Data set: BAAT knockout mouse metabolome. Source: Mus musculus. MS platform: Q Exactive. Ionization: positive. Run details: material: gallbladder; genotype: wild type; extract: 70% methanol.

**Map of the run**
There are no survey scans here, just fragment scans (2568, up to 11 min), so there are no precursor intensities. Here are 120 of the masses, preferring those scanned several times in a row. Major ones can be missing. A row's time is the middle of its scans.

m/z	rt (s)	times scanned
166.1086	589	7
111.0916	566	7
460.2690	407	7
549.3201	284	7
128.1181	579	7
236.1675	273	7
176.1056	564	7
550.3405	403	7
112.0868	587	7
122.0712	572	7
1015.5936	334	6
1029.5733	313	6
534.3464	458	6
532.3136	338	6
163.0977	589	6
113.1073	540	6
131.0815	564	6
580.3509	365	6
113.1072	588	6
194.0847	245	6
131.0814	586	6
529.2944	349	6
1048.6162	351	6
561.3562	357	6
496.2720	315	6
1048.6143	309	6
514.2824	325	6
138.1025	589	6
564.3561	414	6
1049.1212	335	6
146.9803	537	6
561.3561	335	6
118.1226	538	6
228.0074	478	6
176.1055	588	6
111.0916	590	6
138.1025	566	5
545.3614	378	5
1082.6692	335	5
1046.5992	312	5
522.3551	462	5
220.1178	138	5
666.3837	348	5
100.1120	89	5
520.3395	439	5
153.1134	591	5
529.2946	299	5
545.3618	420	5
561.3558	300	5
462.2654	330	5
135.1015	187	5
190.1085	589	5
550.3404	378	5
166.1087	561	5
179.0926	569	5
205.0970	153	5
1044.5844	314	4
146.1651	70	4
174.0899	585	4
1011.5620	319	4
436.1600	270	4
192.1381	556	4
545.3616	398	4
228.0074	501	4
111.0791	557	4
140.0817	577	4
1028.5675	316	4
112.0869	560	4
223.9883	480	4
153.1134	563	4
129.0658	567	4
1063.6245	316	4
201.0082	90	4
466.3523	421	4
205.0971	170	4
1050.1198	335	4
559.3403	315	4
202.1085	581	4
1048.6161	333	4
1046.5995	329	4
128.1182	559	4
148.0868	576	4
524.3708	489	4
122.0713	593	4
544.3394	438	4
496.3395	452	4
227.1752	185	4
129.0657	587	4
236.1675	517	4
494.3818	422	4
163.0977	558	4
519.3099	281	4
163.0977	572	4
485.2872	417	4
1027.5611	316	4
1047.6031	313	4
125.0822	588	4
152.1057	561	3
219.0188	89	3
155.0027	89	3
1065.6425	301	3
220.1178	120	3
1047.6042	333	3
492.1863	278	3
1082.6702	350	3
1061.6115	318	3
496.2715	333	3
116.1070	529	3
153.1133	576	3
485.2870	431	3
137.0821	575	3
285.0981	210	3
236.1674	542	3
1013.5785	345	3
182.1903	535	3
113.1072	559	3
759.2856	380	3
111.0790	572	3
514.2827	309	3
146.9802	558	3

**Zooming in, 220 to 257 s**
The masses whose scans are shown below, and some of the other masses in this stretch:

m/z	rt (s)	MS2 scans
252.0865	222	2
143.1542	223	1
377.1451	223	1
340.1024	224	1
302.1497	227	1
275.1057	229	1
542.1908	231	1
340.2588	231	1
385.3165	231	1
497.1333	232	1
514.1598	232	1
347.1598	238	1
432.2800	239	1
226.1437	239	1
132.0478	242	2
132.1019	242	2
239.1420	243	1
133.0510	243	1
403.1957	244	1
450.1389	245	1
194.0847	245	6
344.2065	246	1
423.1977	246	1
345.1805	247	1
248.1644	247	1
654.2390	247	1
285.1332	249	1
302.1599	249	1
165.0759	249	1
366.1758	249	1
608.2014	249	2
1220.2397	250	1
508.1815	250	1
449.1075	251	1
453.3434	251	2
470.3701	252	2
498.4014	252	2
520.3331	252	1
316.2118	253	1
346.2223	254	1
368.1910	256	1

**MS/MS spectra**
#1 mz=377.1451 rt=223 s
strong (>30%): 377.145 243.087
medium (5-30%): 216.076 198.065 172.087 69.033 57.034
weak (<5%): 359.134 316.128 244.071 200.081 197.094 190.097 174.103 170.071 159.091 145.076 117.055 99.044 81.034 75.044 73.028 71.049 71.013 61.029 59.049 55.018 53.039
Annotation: Neutral formula C17H20N4O6 ([M+H]+); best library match Riboflavin, SMILES Cc1cc2nc3c(=O)[nH]c(=O)nc-3n(CC(O)C(O)C(O)CO)c2cc1C. Compound class: Organoheterocyclic compounds > Pteridines and derivatives.
Assigned peaks: 53.039: C4H5+; 55.018: C3H3O+; 57.034: C3H5O+; 59.049: C3H7O+; 61.029: C2H5O2+; 69.033: C4H5O+; 71.013: C3H3O2+; 71.049: C4H7O+; 73.028: C3H5O2+; 75.044: C3H7O2+; 81.034: C5H5O+; 99.044: C5H7O2+; 117.055: C5H9O3+; 172.087: C10H10N3+; 190.097: C10H12N3O+; 198.065: C11H8N3O+; 200.081: C11H10N3O+; 216.076: C11H10N3O2+; 244.071: C12H10N3O3+; 316.128: C16H18N3O4+ (CH3NO2 lost); 359.134: C17H19N4O5+ (H2O lost); 377.145: precursor

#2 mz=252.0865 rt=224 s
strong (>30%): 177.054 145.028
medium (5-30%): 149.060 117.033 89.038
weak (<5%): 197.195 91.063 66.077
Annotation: Composition C12H14NO5+; not identified further. Confidence 0.99.
Assigned peaks: 89.038: C7H5+; 117.033: C8H5O+; 145.028: C9H5O2+; 149.060: C9H9O2+; 177.054: C10H9O3+ (C2H5NO2 lost)

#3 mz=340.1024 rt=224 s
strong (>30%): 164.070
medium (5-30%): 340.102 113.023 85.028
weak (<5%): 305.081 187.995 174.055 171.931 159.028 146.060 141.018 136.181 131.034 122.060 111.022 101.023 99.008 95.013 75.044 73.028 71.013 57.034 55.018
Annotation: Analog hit: Acetaminophen glucuronide | CC(=O)Nc1ccc(OC2OC(C(=O)O)C(O)C(O)C2O)cc1 | [M+H]+ | delta +12.0000 | +C. Formula C15H17NO8, [M+H]+. Treat the relationship as a lead only.
Assigned peaks: 55.018: C3H3O+; 57.034: C3H5O+; 71.013: C3H3O2+; 73.028: C3H5O2+; 85.028: C4H5O2+; 95.013: C5H3O2+; 99.008: C4H3O3+; 101.023: C4H5O3+; 113.023: C5H5O3+; 122.060: C7H8NO+; 141.018: C6H5O4+; 146.060: C9H8NO+; 164.070: C9H10NO2+; 340.102: precursor

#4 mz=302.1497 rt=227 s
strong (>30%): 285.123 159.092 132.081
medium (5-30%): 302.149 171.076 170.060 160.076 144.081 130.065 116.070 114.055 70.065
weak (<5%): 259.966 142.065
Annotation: trp-pro, NC(Cc1c[nH]c2ccccc12)C(=O)N1CCCC1C(=O)O or a close isomer (C16H19N3O3, [M+H]+). Confidence 0.94. Likely class: Carboxylic acids and derivatives.
Assigned peaks: 70.065: C4H8N+; 114.055: C5H8NO2+; 116.070: C5H10NO2+; 130.065: C9H8N+; 132.081: C9H10N+; 142.065: C10H8N+; 144.081: C10H10N+; 159.092: C10H11N2+; 160.076: C10H10NO+; 170.060: C11H8NO+; 171.076: C7H11N2O3+; 285.123: C16H17N2O3+ (NH3 lost); 302.149: precursor

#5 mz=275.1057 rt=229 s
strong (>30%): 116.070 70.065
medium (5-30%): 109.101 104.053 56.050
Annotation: C11H19N2O4S+; most likely C11H18N2O4S as [M+H]+. No structure assigned. Confidence 0.99. Likely class: Carboxylic acids and derivatives.
Structure candidates for C11H18N2O4S [M+H]+, most likely first: CSCCC(NC=O)C(=O)N1CCCC1C(=O)O (in silico), p=0.23; other, p=0.77
Assigned peaks: 56.050: C3H6N+; 70.065: C4H8N+; 104.053: C4H10NS+; 109.101: C8H13+; 116.070: C5H10NO2+

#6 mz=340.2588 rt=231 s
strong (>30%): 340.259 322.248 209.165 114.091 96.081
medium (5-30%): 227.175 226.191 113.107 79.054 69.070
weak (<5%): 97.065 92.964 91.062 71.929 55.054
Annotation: Composition C18H34N3O3+; not identified further. Confidence 0.99. Likely class: Lactams.
Assigned peaks: 69.070: C5H9+; 79.054: C6H7+; 96.081: C6H10N+; 113.107: C6H13N2+; 114.091: C6H12NO+; 209.165: C12H21N2O+; 226.191: C12H24N3O+; 227.175: C12H23N2O2+; 322.248: C18H32N3O2+ (H2O lost); 340.259: precursor

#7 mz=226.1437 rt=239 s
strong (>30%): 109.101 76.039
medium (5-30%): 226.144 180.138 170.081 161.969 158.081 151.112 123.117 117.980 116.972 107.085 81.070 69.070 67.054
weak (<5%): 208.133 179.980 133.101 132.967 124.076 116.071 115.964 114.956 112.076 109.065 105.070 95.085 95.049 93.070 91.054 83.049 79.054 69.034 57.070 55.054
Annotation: Composition C12H20NO3+; not identified further. Confidence 1.00. Likely class: Carboxylic acids and derivatives.
Assigned peaks: 67.054: C5H7+; 69.070: C5H9+; 76.039: C2H6NO2+; 81.070: C6H9+; 107.085: C8H11+; 109.101: C8H13+; 123.117: C9H15+; 151.112: C10H15O+ (C2H5NO2 lost); 158.081: C7H12NO3+ (C5H8 lost); 170.081: C8H12NO3+ (C4H8 lost); 180.138: C11H18NO+ (CH2O2 lost); 226.144: precursor

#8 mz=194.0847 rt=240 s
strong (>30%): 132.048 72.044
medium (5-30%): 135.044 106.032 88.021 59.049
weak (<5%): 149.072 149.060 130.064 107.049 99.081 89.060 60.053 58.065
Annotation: C7H16NO3S+; most likely C7H15NO3S as [M+H]+. No structure assigned. Confidence 0.94.
Structure candidates for C7H15NO3S [M+H]+, most likely first: CN(C)C(=S)OCCOCCO (in silico), p=0.10; CC(OCCO)SC(=O)N(C)C (in silico), p=0.03; other, p=0.87
Assigned peaks: 58.065: C3H8N+; 59.049: C3H7O+; 72.044: C3H6NO+; 88.021: C3H6NS+; 89.060: C4H9O2+; 106.032: C3H8NOS+ (C4H8O2 lost); 132.048: C5H10NOS+ (C2H6O2 lost)

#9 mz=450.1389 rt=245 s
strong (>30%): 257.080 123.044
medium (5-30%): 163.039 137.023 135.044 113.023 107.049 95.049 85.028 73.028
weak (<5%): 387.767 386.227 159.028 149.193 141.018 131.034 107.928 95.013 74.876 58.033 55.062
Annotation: C21H24NO10+; most likely C21H20O10 as [M+NH4]+. No structure assigned. Confidence 0.99. Likely class: Isoflavonoids.
Structure candidates for C21H20O10 [M+NH4]+, most likely first: O=C1c2ccc(O)cc2OCC1c1ccc(OC2OC(C(=O)O)C(O)C(O)C2O)cc1 (in silico), p=0.18; Dihydrodaidzein 7-O-glucuronide, O=C1c2ccc(OC3OC(C(=O)O)C(O)C(O)C3O)cc2OCC1c1ccc(O)cc1, p=0.11; other, p=0.71
Assigned peaks: 73.028: C3H5O2+; 85.028: C4H5O2+; 95.049: C6H7O+; 107.049: C7H7O+; 113.023: C5H5O3+; 123.044: C7H7O2+; 135.044: C8H7O2+; 137.023: C7H5O3+; 141.018: C6H5O4+; 163.039: C9H7O3+; 257.080: C15H13O4+

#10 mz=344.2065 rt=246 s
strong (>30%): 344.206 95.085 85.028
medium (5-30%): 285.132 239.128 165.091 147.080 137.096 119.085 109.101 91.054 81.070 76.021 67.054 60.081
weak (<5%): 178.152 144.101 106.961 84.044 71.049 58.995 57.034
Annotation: Level 3: CAR 10:2;O2 | C17H29NO6 | [M+H]+.
Assigned peaks: 57.034: C3H5O+; 60.081: C3H10N+; 67.054: C5H7+; 81.070: C6H9+; 85.028: C4H5O2+; 91.054: C7H7+; 95.085: C7H11+; 109.101: C8H13+; 119.085: C9H11+; 137.096: C9H13O+; 144.101: C7H14NO2+; 147.080: C10H11O+; 165.091: C10H13O2+; 239.128: C13H19O4+; 285.132: C14H21O6+ (C3H9N lost); 344.206: precursor

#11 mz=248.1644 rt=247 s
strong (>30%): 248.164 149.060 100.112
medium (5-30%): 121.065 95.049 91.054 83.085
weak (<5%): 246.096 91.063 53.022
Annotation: C15H22NO2+; most likely C15H21NO2 as [M+H]+. No structure assigned. Confidence 0.96.
Assigned peaks: 83.085: C6H11+; 91.054: C7H7+; 95.049: C6H7O+; 100.112: C6H14N+; 121.065: C8H9O+; 149.060: C9H9O2+ (C6H13N lost); 248.164: precursor

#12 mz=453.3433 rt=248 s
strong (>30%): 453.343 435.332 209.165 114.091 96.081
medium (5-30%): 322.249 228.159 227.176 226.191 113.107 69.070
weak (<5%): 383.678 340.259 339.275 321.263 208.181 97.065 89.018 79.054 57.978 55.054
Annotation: Composition C24H45N4O4+; not identified further. Confidence 0.99. Likely class: Lactams.
Assigned peaks: 69.070: C5H9+; 79.054: C6H7+; 96.081: C6H10N+; 113.107: C6H13N2+; 114.091: C6H12NO+; 209.165: C12H21N2O+; 226.191: C12H24N3O+; 227.176: C12H23N2O2+; 228.159: C12H22NO3+; 322.249: C18H32N3O2+; 435.332: C24H43N4O3+ (H2O lost); 453.343: precursor

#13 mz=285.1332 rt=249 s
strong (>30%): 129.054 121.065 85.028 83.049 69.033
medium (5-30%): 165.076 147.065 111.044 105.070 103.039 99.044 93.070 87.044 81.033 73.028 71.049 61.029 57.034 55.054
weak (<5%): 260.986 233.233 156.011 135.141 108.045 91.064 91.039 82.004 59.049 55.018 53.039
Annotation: C14H21O6+; most likely C14H20O6 as [M+H]+. No structure assigned. Confidence 0.99.
Structure candidates for C14H20O6 [M+H]+, most likely first: Cc1ccc(C2OCC(O)C(C(O)C(O)CO)O2)cc1, p=0.11; Cc1ccc(C2OC(CO)C(O)C(C(O)CO)O2)cc1, p=0.09; OCC(O)C1OCc2ccccc2COC1C(O)CO, p=0.06; other, p=0.74
Assigned peaks: 55.018: C3H3O+; 55.054: C4H7+; 57.034: C3H5O+; 61.029: C2H5O2+; 69.033: C4H5O+; 71.049: C4H7O+; 73.028: C3H5O2+; 81.033: C5H5O+; 83.049: C5H7O+; 85.028: C4H5O2+; 87.044: C4H7O2+; 93.070: C7H9+; 99.044: C5H7O2+; 103.039: C4H7O3+; 105.070: C8H9+; 111.044: C6H7O2+; 121.065: C8H9O+; 129.054: C6H9O3+; 147.065: C6H11O4+; 165.076: C6H13O5+

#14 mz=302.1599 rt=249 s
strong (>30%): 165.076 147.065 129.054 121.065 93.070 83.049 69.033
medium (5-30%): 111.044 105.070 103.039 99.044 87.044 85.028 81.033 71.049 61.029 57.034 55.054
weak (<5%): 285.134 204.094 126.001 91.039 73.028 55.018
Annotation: Elutes with scan 13, and together they fit one molecule, C14H20O6, as [M+H]+ there and [M+NH4]+ here. The ion is then C14H24NO6+.
Structure candidates for C14H20O6 [M+NH4]+, most likely first: Cc1ccc(C2OC(CO)C(O)C(C(O)CO)O2)cc1, p=0.17; Cc1ccc(C2OCC(O)C(C(O)C(O)CO)O2)cc1, p=0.12; other, p=0.71
Assigned peaks: 55.018: C3H3O+; 55.054: C4H7+; 57.034: C3H5O+; 61.029: C2H5O2+; 69.033: C4H5O+; 71.049: C4H7O+; 81.033: C5H5O+; 83.049: C5H7O+; 85.028: C4H5O2+; 87.044: C4H7O2+; 93.070: C7H9+; 99.044: C5H7O2+; 103.039: C4H7O3+; 105.070: C8H9+; 111.044: C6H7O2+; 121.065: C8H9O+; 129.054: C6H9O3+; 147.065: C6H11O4+; 165.076: C6H13O5+

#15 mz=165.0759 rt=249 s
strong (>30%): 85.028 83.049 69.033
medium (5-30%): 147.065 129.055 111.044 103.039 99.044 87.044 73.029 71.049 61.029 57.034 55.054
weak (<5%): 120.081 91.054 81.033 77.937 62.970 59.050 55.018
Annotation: Composition C6H13O5+; not identified further. Confidence 1.00. Likely class: Organooxygen compounds.
Assigned peaks: 55.018: C3H3O+; 55.054: C4H7+; 57.034: C3H5O+; 61.029: C2H5O2+; 69.033: C4H5O+; 71.049: C4H7O+ (C2H6O4 lost); 73.029: C3H5O2+ (C3H8O3 lost); 81.033: C5H5O+; 83.049: C5H7O+; 85.028: C4H5O2+; 87.044: C4H7O2+ (C2H6O3 lost); 99.044: C5H7O2+; 103.039: C4H7O3+ (C2H6O2 lost); 111.044: C6H7O2+ (3 H2O lost); 129.055: C6H9O3+ (2 H2O lost); 147.065: C6H11O4+ (H2O lost)

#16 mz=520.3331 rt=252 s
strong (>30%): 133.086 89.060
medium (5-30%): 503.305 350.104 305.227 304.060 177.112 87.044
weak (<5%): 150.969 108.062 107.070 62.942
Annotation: [M+NH4]+ of C22H46O12. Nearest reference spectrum undecaethylene glycol, OCCOCCOCCOCCOCCOCCOCCOCCOCCOCCOCCO; the fit is partial, so an isomer is as likely.
Assigned peaks: 87.044: C4H7O2+; 89.060: C4H9O2+; 133.086: C6H13O3+; 177.112: C8H17O4+; 503.305: C22H47O12+ (NH3 lost)

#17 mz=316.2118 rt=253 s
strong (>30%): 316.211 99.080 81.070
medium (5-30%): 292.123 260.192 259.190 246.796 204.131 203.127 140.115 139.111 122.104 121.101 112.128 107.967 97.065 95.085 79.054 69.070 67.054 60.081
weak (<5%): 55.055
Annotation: Composition C16H30NO5+; not identified further. Confidence 0.99.
Assigned peaks: 55.055: C4H7+; 60.081: C3H10N+; 67.054: C5H7+; 69.070: C5H9+; 79.054: C6H7+; 81.070: C6H9+; 95.085: C7H11+; 97.065: C6H9O+; 99.080: C6H11O+; 121.101: C9H13+; 139.111: C9H15O+; 203.127: C10H19O4+; 259.190: C14H27O4+ (C2H3NO lost); 316.211: precursor

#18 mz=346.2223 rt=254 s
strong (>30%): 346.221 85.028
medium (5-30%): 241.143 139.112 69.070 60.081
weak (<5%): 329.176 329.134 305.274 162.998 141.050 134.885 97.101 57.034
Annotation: CAR 10:1;O2, C17H31NO6, [M+H]+; acylcarnitine by its class-specific fragments. Only the carbons, unsaturation and extra oxygens of the chain are known.
Assigned peaks: 60.081: C3H10N+; 69.070: C5H9+; 85.028: C4H5O2+; 97.101: C7H13+; 139.112: C9H15O+; 241.143: C13H21O4+; 346.221: precursor

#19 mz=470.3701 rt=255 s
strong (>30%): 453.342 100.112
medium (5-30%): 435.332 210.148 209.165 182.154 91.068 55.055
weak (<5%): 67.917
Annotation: [M+NH4]+ of C24H44N4O4; best candidate, uncertain: O=C1CCCCC(=O)NCCCCCCNC(=O)CCCCC(=O)NCCCCCCN1. Confidence 0.65. Likely class: Lactams.
Structure candidates for C24H44N4O4 [M+NH4]+, most likely first: O=C1CCCCC(=O)NCCCCCCNC(=O)CCCCC(=O)NCCCCCCN1, p=0.65; other, p=0.35
Assigned peaks: 55.055: C4H7+; 100.112: C6H14N+; 182.154: C11H20NO+; 209.165: C12H21N2O+; 210.148: C12H20NO2+; 435.332: C24H43N4O3+ (H2O + NH3 lost); 453.342: C24H45N4O4+ (NH3 lost)

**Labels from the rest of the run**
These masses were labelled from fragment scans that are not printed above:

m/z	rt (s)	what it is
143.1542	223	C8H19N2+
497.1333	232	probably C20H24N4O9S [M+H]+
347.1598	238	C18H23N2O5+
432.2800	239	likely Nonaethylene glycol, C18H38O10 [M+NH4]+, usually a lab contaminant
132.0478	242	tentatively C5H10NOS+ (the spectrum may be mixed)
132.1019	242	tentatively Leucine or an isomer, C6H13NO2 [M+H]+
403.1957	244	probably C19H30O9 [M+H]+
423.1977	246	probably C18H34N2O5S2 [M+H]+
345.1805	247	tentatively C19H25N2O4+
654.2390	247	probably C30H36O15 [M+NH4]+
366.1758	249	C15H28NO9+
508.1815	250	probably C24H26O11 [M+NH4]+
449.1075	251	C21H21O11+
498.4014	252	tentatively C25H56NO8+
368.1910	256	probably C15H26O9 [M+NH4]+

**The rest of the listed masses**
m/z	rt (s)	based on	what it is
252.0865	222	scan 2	C12H14NO5+
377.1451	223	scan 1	putatively Riboflavin, C17H20N4O6 [M+H]+
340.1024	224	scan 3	probably C15H17NO8 [M+H]+
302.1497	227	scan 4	trp-pro or an isomer, C16H19N3O3 [M+H]+
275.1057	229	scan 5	probably C11H18N2O4S [M+H]+
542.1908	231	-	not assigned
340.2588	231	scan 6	C18H34N3O3+
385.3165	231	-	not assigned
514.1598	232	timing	probably [M+NH4]+ of the molecule that gives 497.1333 (C20H24N4O9S)
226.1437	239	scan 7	C12H20NO3+
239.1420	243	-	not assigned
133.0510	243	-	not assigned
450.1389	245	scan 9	probably C21H20O10 [M+NH4]+
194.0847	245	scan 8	probably C7H15NO3S [M+H]+
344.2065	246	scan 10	CAR 10:2;O2, C17H29NO6 [M+H]+
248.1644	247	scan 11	probably C15H21NO2 [M+H]+
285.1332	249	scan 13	probably C14H20O6 [M+H]+
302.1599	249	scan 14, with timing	probably [M+NH4]+ of the molecule that gives 285.1332 (C14H20O6)
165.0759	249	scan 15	C6H13O5+
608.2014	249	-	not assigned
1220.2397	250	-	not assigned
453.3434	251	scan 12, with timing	probably [M+H]+ of the molecule that gives 470.3701 (tentatively O=C1CCCCC(=O)NCCCCCCNC(=O)CCCCC(=O)NCCCCCCN1), usually a lab contaminant
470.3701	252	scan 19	tentatively O=C1CCCCC(=O)NCCCCCCNC(=O)CCCCC(=O)NCCCCCCN1, C24H44N4O4 [M+NH4]+, usually a lab contaminant
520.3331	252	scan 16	tentatively undecaethylene glycol or an isomer, C22H46O12 [M+NH4]+, usually a lab contaminant
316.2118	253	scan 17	C16H30NO5+
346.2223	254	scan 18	CAR 10:1;O2, C17H31NO6 [M+H]+

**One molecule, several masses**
- At 232 s, 2 masses probably come from one molecule, C20H24N4O9S: 497.1333 [M+H]+ and 514.1598 [M+NH4]+.
- At 249 s, 2 masses probably come from one molecule, C14H20O6: 285.1332 [M+H]+ and 302.1599 [M+NH4]+.
- At 252 s, 2 masses probably come from one molecule, tentatively O=C1CCCCC(=O)NCCCCCCNC(=O)CCCCC(=O)NCCCCCCN1 (C24H44N4O4), usually a lab contaminant: 470.3701 [M+NH4]+ and 453.3434 [M+H]+.